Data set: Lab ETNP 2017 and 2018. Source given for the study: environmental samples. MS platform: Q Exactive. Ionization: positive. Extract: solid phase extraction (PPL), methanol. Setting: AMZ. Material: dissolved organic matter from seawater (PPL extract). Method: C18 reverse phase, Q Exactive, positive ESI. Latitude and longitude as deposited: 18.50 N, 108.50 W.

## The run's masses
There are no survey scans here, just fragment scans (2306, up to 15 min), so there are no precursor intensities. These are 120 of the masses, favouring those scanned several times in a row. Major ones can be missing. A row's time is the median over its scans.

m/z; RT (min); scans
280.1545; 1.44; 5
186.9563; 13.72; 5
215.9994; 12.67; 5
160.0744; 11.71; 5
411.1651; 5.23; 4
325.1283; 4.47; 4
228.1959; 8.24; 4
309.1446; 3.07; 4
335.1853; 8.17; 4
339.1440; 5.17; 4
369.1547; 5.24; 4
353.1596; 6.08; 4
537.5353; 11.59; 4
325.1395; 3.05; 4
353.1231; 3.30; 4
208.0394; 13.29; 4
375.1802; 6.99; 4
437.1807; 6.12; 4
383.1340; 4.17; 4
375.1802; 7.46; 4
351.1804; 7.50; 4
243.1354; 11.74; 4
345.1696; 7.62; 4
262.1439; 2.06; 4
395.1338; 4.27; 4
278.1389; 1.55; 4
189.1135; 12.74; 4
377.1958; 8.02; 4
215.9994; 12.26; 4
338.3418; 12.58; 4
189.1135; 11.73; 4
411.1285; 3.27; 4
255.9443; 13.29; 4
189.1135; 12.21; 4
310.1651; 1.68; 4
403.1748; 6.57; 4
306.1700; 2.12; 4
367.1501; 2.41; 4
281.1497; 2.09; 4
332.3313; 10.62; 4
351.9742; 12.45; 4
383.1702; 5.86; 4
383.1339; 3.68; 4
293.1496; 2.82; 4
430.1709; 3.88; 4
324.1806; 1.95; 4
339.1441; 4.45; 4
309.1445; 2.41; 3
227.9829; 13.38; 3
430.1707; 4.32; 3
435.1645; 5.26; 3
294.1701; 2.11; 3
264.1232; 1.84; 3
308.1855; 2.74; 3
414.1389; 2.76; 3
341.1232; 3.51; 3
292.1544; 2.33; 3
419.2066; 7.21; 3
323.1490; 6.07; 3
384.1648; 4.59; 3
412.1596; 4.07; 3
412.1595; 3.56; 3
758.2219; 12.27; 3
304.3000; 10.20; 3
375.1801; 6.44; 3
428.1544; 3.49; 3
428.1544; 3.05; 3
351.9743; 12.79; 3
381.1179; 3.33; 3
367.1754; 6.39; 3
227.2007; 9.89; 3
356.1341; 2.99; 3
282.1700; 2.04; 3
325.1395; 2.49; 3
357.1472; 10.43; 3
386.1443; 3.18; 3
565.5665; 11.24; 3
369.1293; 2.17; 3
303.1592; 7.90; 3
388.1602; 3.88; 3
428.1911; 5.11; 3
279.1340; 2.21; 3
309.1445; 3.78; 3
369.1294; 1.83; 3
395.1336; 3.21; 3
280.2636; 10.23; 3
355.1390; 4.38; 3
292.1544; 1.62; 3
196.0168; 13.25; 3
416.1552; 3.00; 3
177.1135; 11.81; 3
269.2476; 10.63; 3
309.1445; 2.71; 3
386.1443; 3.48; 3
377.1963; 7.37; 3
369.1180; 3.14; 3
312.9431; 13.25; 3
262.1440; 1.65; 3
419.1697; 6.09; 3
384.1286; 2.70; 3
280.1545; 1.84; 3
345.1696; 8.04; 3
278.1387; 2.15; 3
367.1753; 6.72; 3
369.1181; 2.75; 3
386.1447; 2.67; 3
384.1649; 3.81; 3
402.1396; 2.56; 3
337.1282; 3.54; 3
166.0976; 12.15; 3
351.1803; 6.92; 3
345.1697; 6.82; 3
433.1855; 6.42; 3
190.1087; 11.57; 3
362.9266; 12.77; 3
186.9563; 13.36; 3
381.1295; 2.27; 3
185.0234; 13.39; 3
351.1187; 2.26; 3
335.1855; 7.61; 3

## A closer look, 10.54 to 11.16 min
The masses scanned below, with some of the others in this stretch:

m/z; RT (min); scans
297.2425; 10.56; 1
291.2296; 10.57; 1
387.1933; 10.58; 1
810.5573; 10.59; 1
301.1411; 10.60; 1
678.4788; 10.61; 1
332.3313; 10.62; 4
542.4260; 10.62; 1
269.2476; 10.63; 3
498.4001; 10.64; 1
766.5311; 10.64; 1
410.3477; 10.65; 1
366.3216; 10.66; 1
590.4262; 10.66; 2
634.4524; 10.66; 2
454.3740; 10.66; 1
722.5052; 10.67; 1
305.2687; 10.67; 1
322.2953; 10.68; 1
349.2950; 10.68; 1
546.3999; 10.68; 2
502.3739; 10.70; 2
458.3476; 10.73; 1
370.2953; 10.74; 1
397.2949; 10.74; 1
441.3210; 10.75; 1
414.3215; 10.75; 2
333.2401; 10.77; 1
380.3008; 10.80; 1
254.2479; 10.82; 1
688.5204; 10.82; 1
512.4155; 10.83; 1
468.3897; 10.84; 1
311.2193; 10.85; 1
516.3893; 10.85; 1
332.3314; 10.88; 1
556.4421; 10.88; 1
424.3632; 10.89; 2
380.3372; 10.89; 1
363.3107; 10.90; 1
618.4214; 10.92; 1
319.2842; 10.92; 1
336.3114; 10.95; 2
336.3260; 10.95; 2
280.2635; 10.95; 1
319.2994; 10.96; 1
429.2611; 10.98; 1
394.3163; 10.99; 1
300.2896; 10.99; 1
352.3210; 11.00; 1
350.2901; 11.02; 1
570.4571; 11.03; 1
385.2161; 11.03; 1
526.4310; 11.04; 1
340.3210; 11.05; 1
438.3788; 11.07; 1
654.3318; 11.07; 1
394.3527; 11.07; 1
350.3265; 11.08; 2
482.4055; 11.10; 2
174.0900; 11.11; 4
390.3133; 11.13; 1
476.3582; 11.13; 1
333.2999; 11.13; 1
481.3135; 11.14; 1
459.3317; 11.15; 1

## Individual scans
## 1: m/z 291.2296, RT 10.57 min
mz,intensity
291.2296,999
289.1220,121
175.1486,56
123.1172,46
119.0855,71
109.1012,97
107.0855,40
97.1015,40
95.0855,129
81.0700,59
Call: C17H32NaO2+; most likely C17H32O2 as [M+Na]+. No structure assigned. Another ion of the same compound would help confirm this.
Annotated peaks:
- 81.0700: C6H9+
- 95.0855: C7H11+ (loss of C10H21NaO2)
- 97.1015: C7H13+ (loss of C10H19NaO2)
- 107.0855: C8H11+
- 109.1012: C8H13+ (loss of C9H19NaO2)
- 119.0855: C9H11+
- 123.1172: C9H15+ (loss of C8H17NaO2)
- 291.2296: C17H32NaO2+ (precursor)

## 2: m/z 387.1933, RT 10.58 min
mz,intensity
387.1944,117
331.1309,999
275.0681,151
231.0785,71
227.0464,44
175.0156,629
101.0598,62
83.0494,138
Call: Neutral losses: C4H8 to 331.1309. Formula candidates: C19H32O6P+ 0.56; C24H28NaO3+ 0.09. If C19H32O6P+: fragments: 331.1309 C15H24O6P+, 275.0681 C11H16O6P+, 231.0785 C10H16O4P+, 227.0464 C10H12O4P+, 175.0156 C6H8O4P+, 101.0598 C5H9O2+, 83.0494 C5H7O+.

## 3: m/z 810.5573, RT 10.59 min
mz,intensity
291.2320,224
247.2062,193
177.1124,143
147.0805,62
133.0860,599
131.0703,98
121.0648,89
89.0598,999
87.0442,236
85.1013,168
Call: Tentatively CCCCCCCCCc1ccc(OCCOCCOCCOCCOCCOCCOCCOCCOCCOCCOCCOCCOCCO)cc1 or a related isomer (C41H76O14, [M+NH4]+).
Ranked candidates for C41H76O14 [M+NH4]+:
- CCCCCCCCCc1ccc(OCCOCCOCCOCCOCCOCCOCCOCCOCCOCCOCCOCCOCCO)cc1 (0.23)
- CCCCCCC(C)(C)c1ccc(OCCOCCOCCOCCOCCOCCOCCOCCOCCOCCOCCOCCOCCO)cc1 (0.05)
- CCC(C)CCC(CC)c1ccc(OCCOCCOCCOCCOCCOCCOCCOCCOCCOCCOCCOCCOCCO)cc1 (0.05)
- CCCCCC(C)(CC)c1ccc(OCCOCCOCCOCCOCCOCCOCCOCCOCCOCCOCCOCCOCCO)cc1 (0.03)
- not listed (0.64)
Annotated peaks:
- 85.1013: C6H13+
- 87.0442: C4H7O2+
- 89.0598: C4H9O2+
- 121.0648: C8H9O+
- 131.0703: C6H11O3+
- 133.0860: C6H13O3+
- 147.0805: C10H11O+
- 177.1124: C8H17O4+
- 247.2062: C17H27O+
- 291.2320: C19H31O2+

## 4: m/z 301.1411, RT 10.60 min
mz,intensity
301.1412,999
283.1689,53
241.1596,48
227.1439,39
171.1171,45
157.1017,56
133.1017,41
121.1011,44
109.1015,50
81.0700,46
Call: Tentative composition C16H22NaO4+. This scan alone may not settle the call.
Ranked candidates for C16H22O4 [M+Na]+:
- Mochiquinone, CC(C)=CCCC(C)C1=C(O)C(CO)=C(C)C(=O)C1=O (0.22)
- not listed (0.78)
Annotated peaks:
- 81.0700: C6H9+
- 109.1015: C8H13+ (loss of C8H9NaO4)
- 121.1011: C9H13+ (loss of C7H9NaO4)
- 133.1017: C10H13+ (loss of C6H9NaO4)
- 157.1017: C12H13+ (loss of C4H9NaO4)
- 171.1171: C13H15+ (loss of C3H7NaO4)
- 227.1439: C16H19O+
- 301.1412: C16H22NaO4+ (precursor)

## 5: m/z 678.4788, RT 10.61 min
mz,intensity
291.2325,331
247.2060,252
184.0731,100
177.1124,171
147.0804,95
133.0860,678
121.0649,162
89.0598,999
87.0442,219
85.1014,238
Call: Tentatively CCCCCCCCCc1ccc(OCCOCCOCCOCCOCCOCCOCCOCCOCCOCCO)cc1 or a related isomer (C35H64O11, [M+NH4]+). Class: Phenol ethers.
Ranked candidates for C35H64O11 [M+NH4]+:
- CCCCCCCCCc1ccc(OCCOCCOCCOCCOCCOCCOCCOCCOCCOCCO)cc1 (0.18)
- CCCCCCC(C)(C)c1ccc(OCCOCCOCCOCCOCCOCCOCCOCCOCCOCCO)cc1 (0.14)
- CC(C)CC(C)CC(C)c1ccc(OCCOCCOCCOCCOCCOCCOCCOCCOCCOCCO)cc1 (0.06)
- not listed (0.62)
Annotated peaks:
- 85.1014: C6H13+
- 87.0442: C4H7O2+
- 89.0598: C4H9O2+
- 121.0649: C8H9O+
- 133.0860: C6H13O3+
- 147.0804: C10H11O+
- 177.1124: C8H17O4+
- 247.2060: C17H27O+
- 291.2325: C19H31O2+

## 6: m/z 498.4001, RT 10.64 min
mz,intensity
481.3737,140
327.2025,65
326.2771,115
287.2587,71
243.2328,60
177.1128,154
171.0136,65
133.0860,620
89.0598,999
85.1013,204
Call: Tentatively CCCCCCCCCCCOCCOCCOCCOCCOCCOCCOCCO or a related isomer (C25H52O8, [M+NH4]+).
Annotated peaks:
- 85.1013: C6H13+
- 89.0598: C4H9O2+
- 133.0860: C6H13O3+
- 177.1128: C8H17O4+
- 243.2328: C15H31O2+
- 327.2025: C14H31O8+ (loss of C11H25N)
- 481.3737: C25H53O8+ (loss of NH3)

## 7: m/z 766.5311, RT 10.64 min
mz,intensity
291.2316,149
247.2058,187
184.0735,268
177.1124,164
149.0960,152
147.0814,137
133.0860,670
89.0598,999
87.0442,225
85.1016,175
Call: Tentatively CCCCCCCCCc1ccc(OCCOCCOCCOCCOCCOCCOCCOCCOCCOCCOCCOCCO)cc1 or a related isomer (C39H72O13, [M+NH4]+).
Ranked candidates for C39H72O13 [M+NH4]+:
- CCCCCCCCCc1ccc(OCCOCCOCCOCCOCCOCCOCCOCCOCCOCCOCCOCCO)cc1 (0.33)
- CCCCCCC(C)(C)c1ccc(OCCOCCOCCOCCOCCOCCOCCOCCOCCOCCOCCOCCO)cc1 (0.04)
- not listed (0.63)
Annotated peaks:
- 85.1016: C6H13+
- 87.0442: C4H7O2+
- 89.0598: C4H9O2+
- 133.0860: C6H13O3+
- 147.0814: C10H11O+
- 149.0960: C10H13O+
- 177.1124: C8H17O4+
- 247.2058: C17H27O+
- 291.2316: C19H31O2+

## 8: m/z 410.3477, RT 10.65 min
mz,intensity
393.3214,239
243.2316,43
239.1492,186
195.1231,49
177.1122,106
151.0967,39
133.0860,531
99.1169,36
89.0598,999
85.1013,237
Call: Tentatively 2-[2-[2-[2-(2-undecoxyethoxy)ethoxy]ethoxy]ethoxy]ethanol, CCCCCCCCCCCOCCOCCOCCOCCOCCO or a related isomer (C21H44O6, [M+NH4]+).
Annotated peaks:
- 85.1013: C6H13+
- 195.1231: C8H19O5+
- 239.1492: C10H23O6+ (loss of C11H25N)
- 393.3214: C21H45O6+ (loss of NH3)

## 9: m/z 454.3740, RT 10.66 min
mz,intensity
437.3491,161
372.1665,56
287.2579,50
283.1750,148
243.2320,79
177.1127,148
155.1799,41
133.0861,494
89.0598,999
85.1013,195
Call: Tentatively CCCCCCCCCCCOCCOCCOCCOCCOCCOCCO or a related isomer (C23H48O7, [M+NH4]+).
Annotated peaks:
- 85.1013: C6H13+
- 89.0598: C4H9O2+
- 133.0861: C6H13O3+
- 155.1799: C11H23+
- 177.1127: C8H17O4+
- 243.2320: C15H31O2+
- 283.1750: C12H27O7+ (loss of C11H25N)

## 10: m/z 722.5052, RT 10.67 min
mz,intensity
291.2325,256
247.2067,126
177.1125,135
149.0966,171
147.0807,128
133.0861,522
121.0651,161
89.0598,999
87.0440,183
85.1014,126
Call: Tentatively CCCCCCCCCc1ccc(OCCOCCOCCOCCOCCOCCOCCOCCOCCOCCOCCO)cc1 or a related isomer (C37H68O12, [M+NH4]+).
Ranked candidates for C37H68O12 [M+NH4]+:
- CCCCCCCCCc1ccc(OCCOCCOCCOCCOCCOCCOCCOCCOCCOCCOCCO)cc1 (0.37)
- CCCCCCC(C)(C)c1ccc(OCCOCCOCCOCCOCCOCCOCCOCCOCCOCCOCCO)cc1 (0.11)
- CCC(C)CCC(CC)c1ccc(OCCOCCOCCOCCOCCOCCOCCOCCOCCOCCOCCO)cc1 (0.06)
- not listed (0.46)
Annotated peaks:
- 85.1014: C6H13+
- 87.0440: C4H7O2+
- 89.0598: C4H9O2+
- 121.0651: C8H9O+
- 133.0861: C6H13O3+
- 147.0807: C10H11O+
- 149.0966: C10H13O+
- 177.1125: C8H17O4+
- 247.2067: C17H27O+
- 291.2325: C19H31O2+

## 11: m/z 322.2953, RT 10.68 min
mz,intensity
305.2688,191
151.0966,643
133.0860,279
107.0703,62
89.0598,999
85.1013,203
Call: Tentatively 2-[2-(2-undecoxyethoxy)ethoxy]ethanol, CCCCCCCCCCCOCCOCCOCCO or a related isomer (C17H36O4, [M+NH4]+).
Annotated peaks:
- 85.1013: C6H13+
- 107.0703: C4H11O3+
- 151.0966: C6H15O4+ (loss of C11H25N)
- 305.2688: C17H37O4+ (loss of NH3)

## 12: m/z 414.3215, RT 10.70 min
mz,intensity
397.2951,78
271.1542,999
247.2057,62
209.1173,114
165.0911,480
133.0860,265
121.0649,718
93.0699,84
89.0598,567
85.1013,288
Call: C23H44NO5+; most likely C23H40O5 as [M+NH4]+. No structure assigned.
Annotated peaks:
- 85.1013: C6H13+
- 93.0699: C7H9+
- 121.0649: C8H9O+
- 165.0911: C10H13O2+
- 209.1173: C12H17O3+
- 271.1542: C14H23O5+ (loss of C9H21N)
- 397.2951: C23H41O5+ (loss of NH3)

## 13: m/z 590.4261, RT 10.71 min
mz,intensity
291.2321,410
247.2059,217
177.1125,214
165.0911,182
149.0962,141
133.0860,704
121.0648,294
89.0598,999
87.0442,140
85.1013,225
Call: Tentatively CCCCCCCCCc1ccc(OCCOCCOCCOCCOCCOCCOCCOCCO)cc1 or a related isomer (C31H56O9, [M+NH4]+).
Ranked candidates for C31H56O9 [M+NH4]+:
- CCCCCCCCCc1ccc(OCCOCCOCCOCCOCCOCCOCCOCCO)cc1 (0.30)
- CCCCCCC(C)(C)c1ccc(OCCOCCOCCOCCOCCOCCOCCOCCO)cc1 (0.20)
- not listed (0.50)
Annotated peaks:
- 85.1013: C6H13+
- 87.0442: C4H7O2+
- 121.0648: C8H9O+
- 149.0962: C10H13O+
- 165.0911: C10H13O2+
- 247.2059: C17H27O+
- 291.2321: C19H31O2+

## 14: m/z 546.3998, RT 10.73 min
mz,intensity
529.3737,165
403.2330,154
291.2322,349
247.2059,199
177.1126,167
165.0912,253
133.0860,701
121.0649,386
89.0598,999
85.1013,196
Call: Tentatively CCCCCCCCCc1ccc(OCCOCCOCCOCCOCCOCCOCCO)cc1 or a related isomer (C29H52O8, [M+NH4]+). Class: Benzene and substituted derivatives.
Ranked candidates for C29H52O8 [M+NH4]+:
- CCCCCCCCCc1ccc(OCCOCCOCCOCCOCCOCCOCCO)cc1 (0.22)
- CCCCCCC(C)(C)c1ccc(OCCOCCOCCOCCOCCOCCOCCO)cc1 (0.18)
- not listed (0.60)
Annotated peaks:
- 85.1013: C6H13+
- 121.0649: C8H9O+
- 165.0912: C10H13O2+
- 247.2059: C17H27O+
- 291.2322: C19H31O2+
- 403.2330: C20H35O8+ (loss of C9H21N)
- 529.3737: C29H53O8+ (loss of NH3)

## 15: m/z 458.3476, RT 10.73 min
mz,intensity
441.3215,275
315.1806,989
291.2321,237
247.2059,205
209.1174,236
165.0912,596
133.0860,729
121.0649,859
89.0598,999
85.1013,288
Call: C25H48NO6+; most likely C25H44O6 as [M+NH4]+. No structure assigned. Class: Benzene and substituted derivatives.
Ranked candidates for C25H44O6 [M+NH4]+:
- CCCCCCC(C)(C)c1ccc(OCCOCCOCCOCCOCCO)cc1 (0.28)
- CCCCCCCCCc1ccc(OCCOCCOCCOCCOCCO)cc1 (0.14)
- not listed (0.58)
Annotated peaks:
- 85.1013: C6H13+
- 121.0649: C8H9O+
- 165.0912: C10H13O2+
- 209.1174: C12H17O3+
- 247.2059: C17H27O+
- 315.1806: C16H27O6+ (loss of C9H21N)
- 441.3215: C25H45O6+ (loss of NH3)

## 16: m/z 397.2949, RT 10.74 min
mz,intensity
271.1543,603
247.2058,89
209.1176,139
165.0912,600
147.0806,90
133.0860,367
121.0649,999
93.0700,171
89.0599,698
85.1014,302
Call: Elutes with scan 12, and together they fit one molecule, C23H40O5, as [M+NH4]+ there and [M+H]+ here. The ion is then C23H41O5+.
Ranked candidates for C23H40O5 [M+H]+:
- CCCCCCC(C)(C)c1ccc(OCCOCCOCCOCCO)cc1 (0.25)
- nonoxynol 4, CCCCCCCCCc1ccc(OCCOCCOCCOCCO)cc1 (0.19)
- not listed (0.56)
Annotated peaks:
- 85.1014: C6H13+
- 93.0700: C7H9+
- 121.0649: C8H9O+
- 147.0806: C10H11O+
- 165.0912: C10H13O2+
- 209.1176: C12H17O3+ (loss of C11H24O2)
- 247.2058: C17H27O+ (loss of C6H14O4)
- 271.1543: C14H23O5+ (loss of C9H18)

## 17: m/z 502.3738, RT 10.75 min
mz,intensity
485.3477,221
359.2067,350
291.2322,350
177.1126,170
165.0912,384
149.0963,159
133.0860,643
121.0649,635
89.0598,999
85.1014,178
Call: C27H52NO7+; most likely C27H48O7 as [M+NH4]+. No structure assigned. Class: Benzene and substituted derivatives.
Ranked candidates for C27H48O7 [M+NH4]+:
- CCCCCCC(C)(C)c1ccc(OCCOCCOCCOCCOCCOCCO)cc1 (0.21)
- CCCCCCCCCc1ccc(OCCOCCOCCOCCOCCOCCO)cc1 (0.14)
- not listed (0.65)
Annotated peaks:
- 85.1014: C6H13+
- 121.0649: C8H9O+
- 149.0963: C10H13O+
- 165.0912: C10H13O2+
- 359.2067: C18H31O7+ (loss of C9H21N)
- 485.3477: C27H49O7+ (loss of NH3)

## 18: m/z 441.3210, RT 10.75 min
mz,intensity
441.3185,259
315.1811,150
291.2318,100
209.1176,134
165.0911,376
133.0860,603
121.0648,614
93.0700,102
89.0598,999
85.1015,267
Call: Appears at about the same time as scan 15, and together they fit one molecule, C25H44O6, as [M+NH4]+ there and [M+H]+ here. Tentatively CCCCCCCCCc1ccc(OCCOCCOCCOCCOCCO)cc1 or a related isomer (C25H44O6, [M+H]+).
Ranked candidates for C25H44O6 [M+H]+:
- CCCCCCCCCc1ccc(OCCOCCOCCOCCOCCO)cc1 (0.28)
- CCCCCCC(C)(C)c1ccc(OCCOCCOCCOCCOCCO)cc1 (0.14)
- not listed (0.58)
Annotated peaks:
- 85.1015: C6H13+
- 93.0700: C7H9+
- 121.0648: C8H9O+
- 165.0911: C10H13O2+
- 209.1176: C12H17O3+
- 291.2318: C19H31O2+ (loss of C6H14O4)
- 315.1811: C16H27O6+ (loss of C9H18)
- 441.3185: C25H45O6+ (precursor)

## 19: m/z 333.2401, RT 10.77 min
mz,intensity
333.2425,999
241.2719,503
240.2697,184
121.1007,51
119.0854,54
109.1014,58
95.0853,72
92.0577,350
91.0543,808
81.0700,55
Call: Tentatively the lipid FA 19:2;O (C19H34O3, [M+Na]+).

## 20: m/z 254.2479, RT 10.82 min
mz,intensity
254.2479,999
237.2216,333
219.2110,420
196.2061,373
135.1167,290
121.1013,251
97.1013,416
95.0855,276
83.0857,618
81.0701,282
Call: C16H32NO+; most likely C16H31NO as [M+H]+. No structure assigned.
Annotated peaks:
- 81.0701: C6H9+ (loss of C10H23NO)
- 83.0857: C6H11+ (loss of C10H21NO)
- 95.0855: C7H11+ (loss of C9H21NO)
- 97.1013: C7H13+ (loss of C9H19NO)
- 121.1013: C9H13+
- 135.1167: C10H15+
- 196.2061: C13H26N+ (loss of C3H6O)
- 219.2110: C16H27+ (loss of H2O + NH3)
- 237.2216: C16H29O+ (loss of NH3)
- 254.2479: C16H32NO+ (precursor)

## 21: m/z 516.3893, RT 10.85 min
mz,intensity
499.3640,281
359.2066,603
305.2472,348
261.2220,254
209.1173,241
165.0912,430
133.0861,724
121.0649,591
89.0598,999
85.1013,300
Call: Tentatively CCCCCCCCCCc1ccc(OCCOCCOCCOCCOCCOCCO)cc1 or a related isomer (C28H50O7, [M+NH4]+).
Ranked candidates for C28H50O7 [M+NH4]+:
- CCCCCCCCCCc1ccc(OCCOCCOCCOCCOCCOCCO)cc1 (0.30)
- CCCCCCCC(C)(C)c1ccc(OCCOCCOCCOCCOCCOCCO)cc1 (in silico) (0.03)
- not listed (0.67)
Annotated peaks:
- 85.1013: C6H13+
- 121.0649: C8H9O+
- 165.0912: C10H13O2+
- 209.1173: C12H17O3+
- 261.2220: C18H29O+
- 359.2066: C18H31O7+ (loss of C10H23N)
- 499.3640: C28H51O7+ (loss of NH3)

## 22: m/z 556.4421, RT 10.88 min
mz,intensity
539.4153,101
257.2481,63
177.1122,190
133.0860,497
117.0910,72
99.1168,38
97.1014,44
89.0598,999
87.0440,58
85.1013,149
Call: Tentatively Octaethylene glycol monododecyl ether, CCCCCCCCCCCCOCCOCCOCCOCCOCCOCCOCCOCCO or a related isomer (C28H58O9, [M+NH4]+).
Annotated peaks:
- 85.1013: C6H13+
- 87.0440: C4H7O2+
- 89.0598: C4H9O2+
- 97.1014: C7H13+
- 117.0910: C6H13O2+
- 133.0860: C6H13O3+
- 177.1122: C8H17O4+
- 257.2481: C16H33O2+
- 539.4153: C28H59O9+ (loss of NH3)

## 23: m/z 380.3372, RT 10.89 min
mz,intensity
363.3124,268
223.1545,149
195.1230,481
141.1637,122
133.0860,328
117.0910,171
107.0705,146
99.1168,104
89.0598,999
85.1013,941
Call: [M+NH4]+ of C20H42O5; probably 3,6,9,12-Tetraoxatetracosan-1-ol, CCCCCCCCCCCCOCCOCCOCCOCCO or a near isomer.
Annotated peaks:
- 85.1013: C6H13+
- 99.1168: C7H15+
- 107.0705: C4H11O3+
- 117.0910: C6H13O2+
- 141.1637: C10H21+
- 195.1230: C8H19O5+ (loss of C12H27N)
- 223.1545: C10H23O5+ (loss of C10H23N)

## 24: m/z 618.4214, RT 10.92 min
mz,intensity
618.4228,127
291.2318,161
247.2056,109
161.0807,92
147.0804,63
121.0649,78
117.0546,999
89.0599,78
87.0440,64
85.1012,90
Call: Tentatively CCCCCCCCCc1ccc(OCCOCCOCCOCCOCCOCCOCCOCC(=O)OC)cc1 or a related isomer (C32H56O10, [M+NH4]+).
Ranked candidates for C32H56O10 [M+NH4]+:
- CCCCCCCCCc1ccc(OCCOCCOCCOCCOCCOCCOCCOCC(=O)OC)cc1 (0.35)
- CCCCCCCCCc1ccc(OCCOCCOCCOCCOCCOCCOCCOCCC(=O)O)cc1 (0.07)
- not listed (0.58)
Annotated peaks:
- 85.1012: C6H13+
- 87.0440: C4H7O2+
- 89.0599: C4H9O2+
- 117.0546: C5H9O3+
- 121.0649: C8H9O+
- 147.0804: C10H11O+
- 161.0807: C7H13O4+
- 247.2056: C17H27O+
- 291.2318: C19H31O2+
- 618.4228: C32H60NO10+ (precursor)

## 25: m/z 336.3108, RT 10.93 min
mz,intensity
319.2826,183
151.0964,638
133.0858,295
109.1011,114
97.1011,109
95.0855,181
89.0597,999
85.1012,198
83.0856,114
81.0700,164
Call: [M+NH4]+ of C18H38O4; probably Triethylene Glycol Monododecyl Ether, CCCCCCCCCCCCOCCOCCOCCO or a near isomer.
Annotated peaks:
- 81.0700: C6H9+
- 83.0856: C6H11+
- 85.1012: C6H13+
- 95.0855: C7H11+
- 97.1011: C7H13+
- 109.1011: C8H13+
- 151.0964: C6H15O4+ (loss of C12H27N)

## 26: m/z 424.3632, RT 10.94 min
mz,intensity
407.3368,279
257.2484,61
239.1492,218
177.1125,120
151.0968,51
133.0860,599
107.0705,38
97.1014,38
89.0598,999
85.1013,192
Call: [M+NH4]+ of C22H46O6; probably Laureth-5, CCCCCCCCCCCCOCCOCCOCCOCCOCCO or a near isomer.
Annotated peaks:
- 85.1013: C6H13+
- 151.0968: C6H15O4+
- 239.1492: C10H23O6+ (loss of C12H27N)
- 407.3368: C22H47O6+ (loss of NH3)

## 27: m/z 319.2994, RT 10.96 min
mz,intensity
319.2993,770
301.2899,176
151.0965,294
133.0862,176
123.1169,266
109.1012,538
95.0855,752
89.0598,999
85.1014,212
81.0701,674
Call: Tentative composition C22H39O+.
Annotated peaks:
- 81.0701: C6H9+
- 85.1014: C6H13+
- 95.0855: C7H11+
- 109.1012: C8H13+
- 123.1169: C9H15+ (loss of C13H24O)
- 301.2899: C22H37+ (loss of H2O)
- 319.2993: C22H39O+ (precursor)

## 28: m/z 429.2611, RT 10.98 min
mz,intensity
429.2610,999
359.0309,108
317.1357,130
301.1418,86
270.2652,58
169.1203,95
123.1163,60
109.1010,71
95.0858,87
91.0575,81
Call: C24H38NaO5+; most likely C24H38O5 as [M+Na]+. No structure assigned.
Annotated peaks:
- 95.0858: C7H11+
- 109.1010: C8H13+
- 123.1163: C9H15+
- 169.1203: C8H18NaO2+
- 301.1418: C16H22NaO4+ (loss of C8H16O)
- 317.1357: C16H22NaO5+ (loss of C8H16)
- 429.2610: C24H38NaO5+ (precursor)

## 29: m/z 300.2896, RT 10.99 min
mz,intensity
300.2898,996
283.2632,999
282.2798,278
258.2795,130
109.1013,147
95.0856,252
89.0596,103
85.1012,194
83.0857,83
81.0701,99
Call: [M+H]+ of C18H37NO2; probably Palmitoylethanolamide, CCCCCCCCCCCCCCCC(=O)NCCO or a near isomer. Class: Organonitrogen compounds.
Annotated peaks:
- 81.0701: C6H9+
- 83.0857: C6H11+
- 85.1012: C6H13+
- 95.0856: C7H11+
- 109.1013: C8H13+
- 258.2795: C16H36NO+ (loss of C2H2O)
- 282.2798: C18H36NO+ (loss of H2O)
- 283.2632: C18H35O2+ (loss of NH3)
- 300.2898: C18H38NO2+ (precursor)

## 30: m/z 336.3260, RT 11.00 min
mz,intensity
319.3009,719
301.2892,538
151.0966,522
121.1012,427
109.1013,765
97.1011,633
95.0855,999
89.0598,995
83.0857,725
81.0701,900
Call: Tentative composition C22H42NO+.
Annotated peaks:
- 81.0701: C6H9+
- 83.0857: C6H11+
- 95.0855: C7H11+
- 97.1011: C7H13+
- 109.1013: C8H13+
- 121.1012: C9H13+
- 301.2892: C22H37+ (loss of H2O + NH3)

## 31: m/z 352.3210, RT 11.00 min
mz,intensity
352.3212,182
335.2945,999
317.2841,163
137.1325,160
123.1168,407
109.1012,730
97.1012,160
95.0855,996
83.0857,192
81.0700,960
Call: Tentatively the lipid FA 22:3 (C22H38O2, [M+NH4]+).
Annotated peaks:
- 81.0700: C6H9+
- 83.0857: C6H11+
- 95.0855: C7H11+
- 97.1012: C7H13+
- 109.1012: C8H13+
- 123.1168: C9H15+
- 137.1325: C10H17+
- 317.2841: C22H37O+ (loss of H2O + NH3)
- 335.2945: C22H39O2+ (loss of NH3)
- 352.3212: C22H42NO2+ (precursor)

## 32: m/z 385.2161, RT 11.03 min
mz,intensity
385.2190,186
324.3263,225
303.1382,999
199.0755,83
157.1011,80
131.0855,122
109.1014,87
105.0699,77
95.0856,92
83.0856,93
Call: Formula candidates: C27H29O2+ 0.75; C19H33N2O4S+ 0.24. If C27H29O2+: fragments: 303.1382 C21H19O2+, 199.0755 C13H11O2+, 157.1011 C12H13+, 131.0855 C10H11+, 109.1014 C8H13+, 105.0699 C8H9+, 95.0856 C7H11+, 83.0856 C6H11+.

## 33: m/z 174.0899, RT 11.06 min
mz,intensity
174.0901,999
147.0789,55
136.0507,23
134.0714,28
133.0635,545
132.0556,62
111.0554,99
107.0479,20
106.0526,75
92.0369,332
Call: Neutral losses: HCN to 147.0789. Fragments with one fitting formula: 134.0714 C7H8N3+, 132.0556 C7H6N3+.

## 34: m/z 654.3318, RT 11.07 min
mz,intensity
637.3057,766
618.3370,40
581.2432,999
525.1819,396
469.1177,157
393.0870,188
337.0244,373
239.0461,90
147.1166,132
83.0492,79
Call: [M+NH4]+ of C33H50O8P2; best candidate, uncertain: CC(C)(C)c1ccc(OP2(=O)OCC3(CO2)COP(=O)(Oc2ccc(C(C)(C)C)cc2C(C)(C)C)OC3)c(C(C)(C)C)c1.
Ranked candidates for C33H50O8P2 [M+NH4]+:
- CC(C)(C)c1ccc(OP2(=O)OCC3(CO2)COP(=O)(Oc2ccc(C(C)(C)C)cc2C(C)(C)C)OC3)c(C(C)(C)C)c1 (0.66)
- not listed (0.34)
Annotated peaks:
- 83.0492: C5H7O+
- 147.1166: C11H15+
- 239.0461: C11H12O4P+
- 337.0244: C11H15O8P2+
- 393.0870: C15H23O8P2+
- 469.1177: C21H27O8P2+ (loss of C12H27N)
- 525.1819: C25H35O8P2+ (loss of C8H19N)
- 581.2432: C29H43O8P2+ (loss of C4H11N)
- 637.3057: C33H51O8P2+ (loss of NH3)

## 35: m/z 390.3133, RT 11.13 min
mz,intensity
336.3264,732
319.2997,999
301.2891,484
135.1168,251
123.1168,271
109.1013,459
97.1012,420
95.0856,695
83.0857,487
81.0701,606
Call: Fragments with one fitting formula: 135.1168 C10H15+, 123.1168 C9H15+, 109.1013 C8H13+, 97.1012 C7H13+, 95.0856 C7H11+, 83.0857 C6H11+, 81.0701 C6H9+.

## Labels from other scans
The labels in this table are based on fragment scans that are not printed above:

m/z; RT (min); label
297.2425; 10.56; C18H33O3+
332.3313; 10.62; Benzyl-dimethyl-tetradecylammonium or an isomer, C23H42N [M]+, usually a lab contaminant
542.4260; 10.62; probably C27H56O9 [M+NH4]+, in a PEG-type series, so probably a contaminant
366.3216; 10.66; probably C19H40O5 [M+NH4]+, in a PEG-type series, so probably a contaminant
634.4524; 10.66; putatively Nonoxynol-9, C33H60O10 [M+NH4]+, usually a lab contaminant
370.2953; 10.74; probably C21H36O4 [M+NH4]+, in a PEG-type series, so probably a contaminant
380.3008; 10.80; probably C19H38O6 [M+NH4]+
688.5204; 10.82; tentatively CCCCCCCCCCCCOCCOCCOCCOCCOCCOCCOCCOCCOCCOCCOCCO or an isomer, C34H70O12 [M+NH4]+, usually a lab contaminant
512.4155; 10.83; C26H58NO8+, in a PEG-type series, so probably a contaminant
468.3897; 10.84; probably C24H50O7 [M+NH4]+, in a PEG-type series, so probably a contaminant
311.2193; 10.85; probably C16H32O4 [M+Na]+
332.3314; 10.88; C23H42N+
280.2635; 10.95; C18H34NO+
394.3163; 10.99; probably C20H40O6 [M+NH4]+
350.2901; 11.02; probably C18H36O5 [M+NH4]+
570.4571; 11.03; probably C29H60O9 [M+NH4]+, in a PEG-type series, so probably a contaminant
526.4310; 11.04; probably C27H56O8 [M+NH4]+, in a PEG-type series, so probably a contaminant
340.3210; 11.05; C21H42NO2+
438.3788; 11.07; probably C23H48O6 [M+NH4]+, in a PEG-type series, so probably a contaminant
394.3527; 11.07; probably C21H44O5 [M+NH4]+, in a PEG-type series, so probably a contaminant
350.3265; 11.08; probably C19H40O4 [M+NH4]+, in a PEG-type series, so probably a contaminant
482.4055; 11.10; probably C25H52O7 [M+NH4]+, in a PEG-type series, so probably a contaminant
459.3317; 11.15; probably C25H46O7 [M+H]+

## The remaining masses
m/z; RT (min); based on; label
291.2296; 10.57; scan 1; probably C17H32O2 [M+Na]+
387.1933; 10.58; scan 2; unlabelled
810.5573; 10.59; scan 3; tentatively CCCCCCCCCc1ccc(OCCOCCOCCOCCOCCOCCOCCOCCOCCOCCOCCOCCOCCO)cc1 or an isomer, C41H76O14 [M+NH4]+, usually a lab contaminant
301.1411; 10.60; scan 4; tentatively C16H22NaO4+
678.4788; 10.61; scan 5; tentatively CCCCCCCCCc1ccc(OCCOCCOCCOCCOCCOCCOCCOCCOCCOCCO)cc1 or an isomer, C35H64O11 [M+NH4]+, usually a lab contaminant
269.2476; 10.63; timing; probably [M+H]+ of the molecule that gives 291.2296 (C17H32O2)
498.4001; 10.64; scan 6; tentatively CCCCCCCCCCCOCCOCCOCCOCCOCCOCCOCCO or an isomer, C25H52O8 [M+NH4]+, usually a lab contaminant
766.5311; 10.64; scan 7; tentatively CCCCCCCCCc1ccc(OCCOCCOCCOCCOCCOCCOCCOCCOCCOCCOCCOCCO)cc1 or an isomer, C39H72O13 [M+NH4]+, usually a lab contaminant
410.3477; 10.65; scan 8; tentatively 2-[2-[2-[2-(2-undecoxyethoxy)ethoxy]ethoxy]ethoxy]ethanol or an isomer, C21H44O6 [M+NH4]+, usually a lab contaminant
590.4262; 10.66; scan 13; tentatively CCCCCCCCCc1ccc(OCCOCCOCCOCCOCCOCCOCCOCCO)cc1 or an isomer, C31H56O9 [M+NH4]+, usually a lab contaminant
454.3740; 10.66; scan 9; tentatively CCCCCCCCCCCOCCOCCOCCOCCOCCOCCO or an isomer, C23H48O7 [M+NH4]+, usually a lab contaminant
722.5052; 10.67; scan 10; tentatively CCCCCCCCCc1ccc(OCCOCCOCCOCCOCCOCCOCCOCCOCCOCCOCCO)cc1 or an isomer, C37H68O12 [M+NH4]+, usually a lab contaminant
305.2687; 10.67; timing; probably [M+H]+ of the molecule that gives 322.2953 (tentatively 2-[2-(2-undecoxyethoxy)ethoxy]ethanol or an isomer), usually a lab contaminant
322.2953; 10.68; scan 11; tentatively 2-[2-(2-undecoxyethoxy)ethoxy]ethanol or an isomer, C17H36O4 [M+NH4]+, usually a lab contaminant
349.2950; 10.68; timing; probably [M+H]+ of the molecule that gives 366.3216 (C19H40O5), in a PEG-type series, so probably a contaminant
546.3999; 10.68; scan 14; tentatively CCCCCCCCCc1ccc(OCCOCCOCCOCCOCCOCCOCCO)cc1 or an isomer, C29H52O8 [M+NH4]+, usually a lab contaminant
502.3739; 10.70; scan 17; probably C27H48O7 [M+NH4]+, in a PEG-type series, so probably a contaminant
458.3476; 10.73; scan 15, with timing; probably [M+NH4]+ of the molecule that gives 441.3210 (tentatively CCCCCCCCCc1ccc(OCCOCCOCCOCCOCCO)cc1 or an isomer), usually a lab contaminant
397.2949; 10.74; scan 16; probably C23H40O5 [M+H]+
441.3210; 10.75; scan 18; tentatively CCCCCCCCCc1ccc(OCCOCCOCCOCCOCCO)cc1 or an isomer, C25H44O6 [M+H]+, usually a lab contaminant
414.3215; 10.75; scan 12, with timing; probably [M+NH4]+ of the molecule that gives 397.2949 (C23H40O5)
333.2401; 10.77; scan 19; tentatively FA 19:2;O, C19H34O3 [M+Na]+
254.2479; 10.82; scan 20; probably C16H31NO [M+H]+
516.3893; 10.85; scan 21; tentatively CCCCCCCCCCc1ccc(OCCOCCOCCOCCOCCOCCO)cc1 or an isomer, C28H50O7 [M+NH4]+, usually a lab contaminant
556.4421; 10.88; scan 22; tentatively Octaethylene glycol monododecyl ether or an isomer, C28H58O9 [M+NH4]+, usually a lab contaminant
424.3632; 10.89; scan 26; likely Laureth-5 or an isomer, C22H46O6 [M+NH4]+, usually a lab contaminant
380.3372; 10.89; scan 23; likely 3,6,9,12-Tetraoxatetracosan-1-ol or an isomer, C20H42O5 [M+NH4]+, usually a lab contaminant
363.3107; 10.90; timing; probably [M+H]+ of the molecule that gives 380.3372 (likely 3,6,9,12-Tetraoxatetracosan-1-ol or an isomer), usually a lab contaminant
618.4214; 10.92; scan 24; tentatively CCCCCCCCCc1ccc(OCCOCCOCCOCCOCCOCCOCCOCC(=O)OC)cc1 or an isomer, C32H56O10 [M+NH4]+, usually a lab contaminant
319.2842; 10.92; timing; probably [M+H]+ of the molecule that gives 336.3114 (likely Triethylene Glycol Monododecyl Ether or an isomer), usually a lab contaminant
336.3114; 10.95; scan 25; likely Triethylene Glycol Monododecyl Ether or an isomer, C18H38O4 [M+NH4]+, usually a lab contaminant
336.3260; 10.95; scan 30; tentatively C22H42NO+
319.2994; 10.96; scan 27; tentatively C22H39O+
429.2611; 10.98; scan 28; probably C24H38O5 [M+Na]+
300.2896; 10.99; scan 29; likely Palmitoylethanolamide or an isomer, C18H37NO2 [M+H]+
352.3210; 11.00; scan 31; tentatively FA 22:3, C22H38O2 [M+NH4]+
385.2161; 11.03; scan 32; unlabelled
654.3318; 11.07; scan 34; tentatively CC(C)(C)c1ccc(OP2(=O)OCC3(CO2)COP(=O)(Oc2ccc(C(C)(C)C)cc2C(C)(C)C)OC3)c(C(C)(C)C)c1, C33H50O8P2 [M+NH4]+, usually a lab contaminant
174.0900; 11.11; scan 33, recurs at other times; unlabelled (perhaps background, or a peak's tail)
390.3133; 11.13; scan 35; unlabelled
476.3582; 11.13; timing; probably [M+NH4]+ of the molecule that gives 459.3317 (C25H46O7)
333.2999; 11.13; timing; probably [M+H]+ of the molecule that gives 350.3265 (C19H40O4), in a PEG-type series, so probably a contaminant
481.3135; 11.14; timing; probably [M+Na]+ of the molecule that gives 459.3317 (C25H46O7)

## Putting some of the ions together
- At 10.57 min, 2 masses probably come from one molecule, C17H32O2: 291.2296 [M+Na]+ and 269.2476 [M+H]+.
- At 10.66 min, 2 masses probably come from one molecule, C19H40O5, in a PEG-type series, so probably a contaminant: 366.3216 [M+NH4]+ and 349.2950 [M+H]+.
- At 10.68 min, 2 masses probably come from one molecule, tentatively 2-[2-(2-undecoxyethoxy)ethoxy]ethanol or an isomer (C17H36O4), usually a lab contaminant: 322.2953 [M+NH4]+ and 305.2687 [M+H]+.
- At 10.74 min, 2 masses probably come from one molecule, C23H40O5: 397.2949 [M+H]+ and 414.3215 [M+NH4]+.
- At 10.75 min, 2 masses probably come from one molecule, tentatively CCCCCCCCCc1ccc(OCCOCCOCCOCCOCCO)cc1 or an isomer (C25H44O6), usually a lab contaminant: 441.3210 [M+H]+ and 458.3476 [M+NH4]+.
- At 10.89 min, 2 masses probably come from one molecule, likely 3,6,9,12-Tetraoxatetracosan-1-ol or an isomer (C20H42O5), usually a lab contaminant: 380.3372 [M+NH4]+ and 363.3107 [M+H]+.
- At 10.95 min, 2 masses probably come from one molecule, likely Triethylene Glycol Monododecyl Ether or an isomer (C18H38O4), usually a lab contaminant: 336.3114 [M+NH4]+ and 319.2842 [M+H]+.
- At 11.08 min, 2 masses probably come from one molecule, C19H40O4, in a PEG-type series, so probably a contaminant: 350.3265 [M+NH4]+ and 333.2999 [M+H]+.
- At 11.15 min, 3 masses probably come from one molecule, C25H46O7: 459.3317 [M+H]+, 481.3135 [M+Na]+ and 476.3582 [M+NH4]+.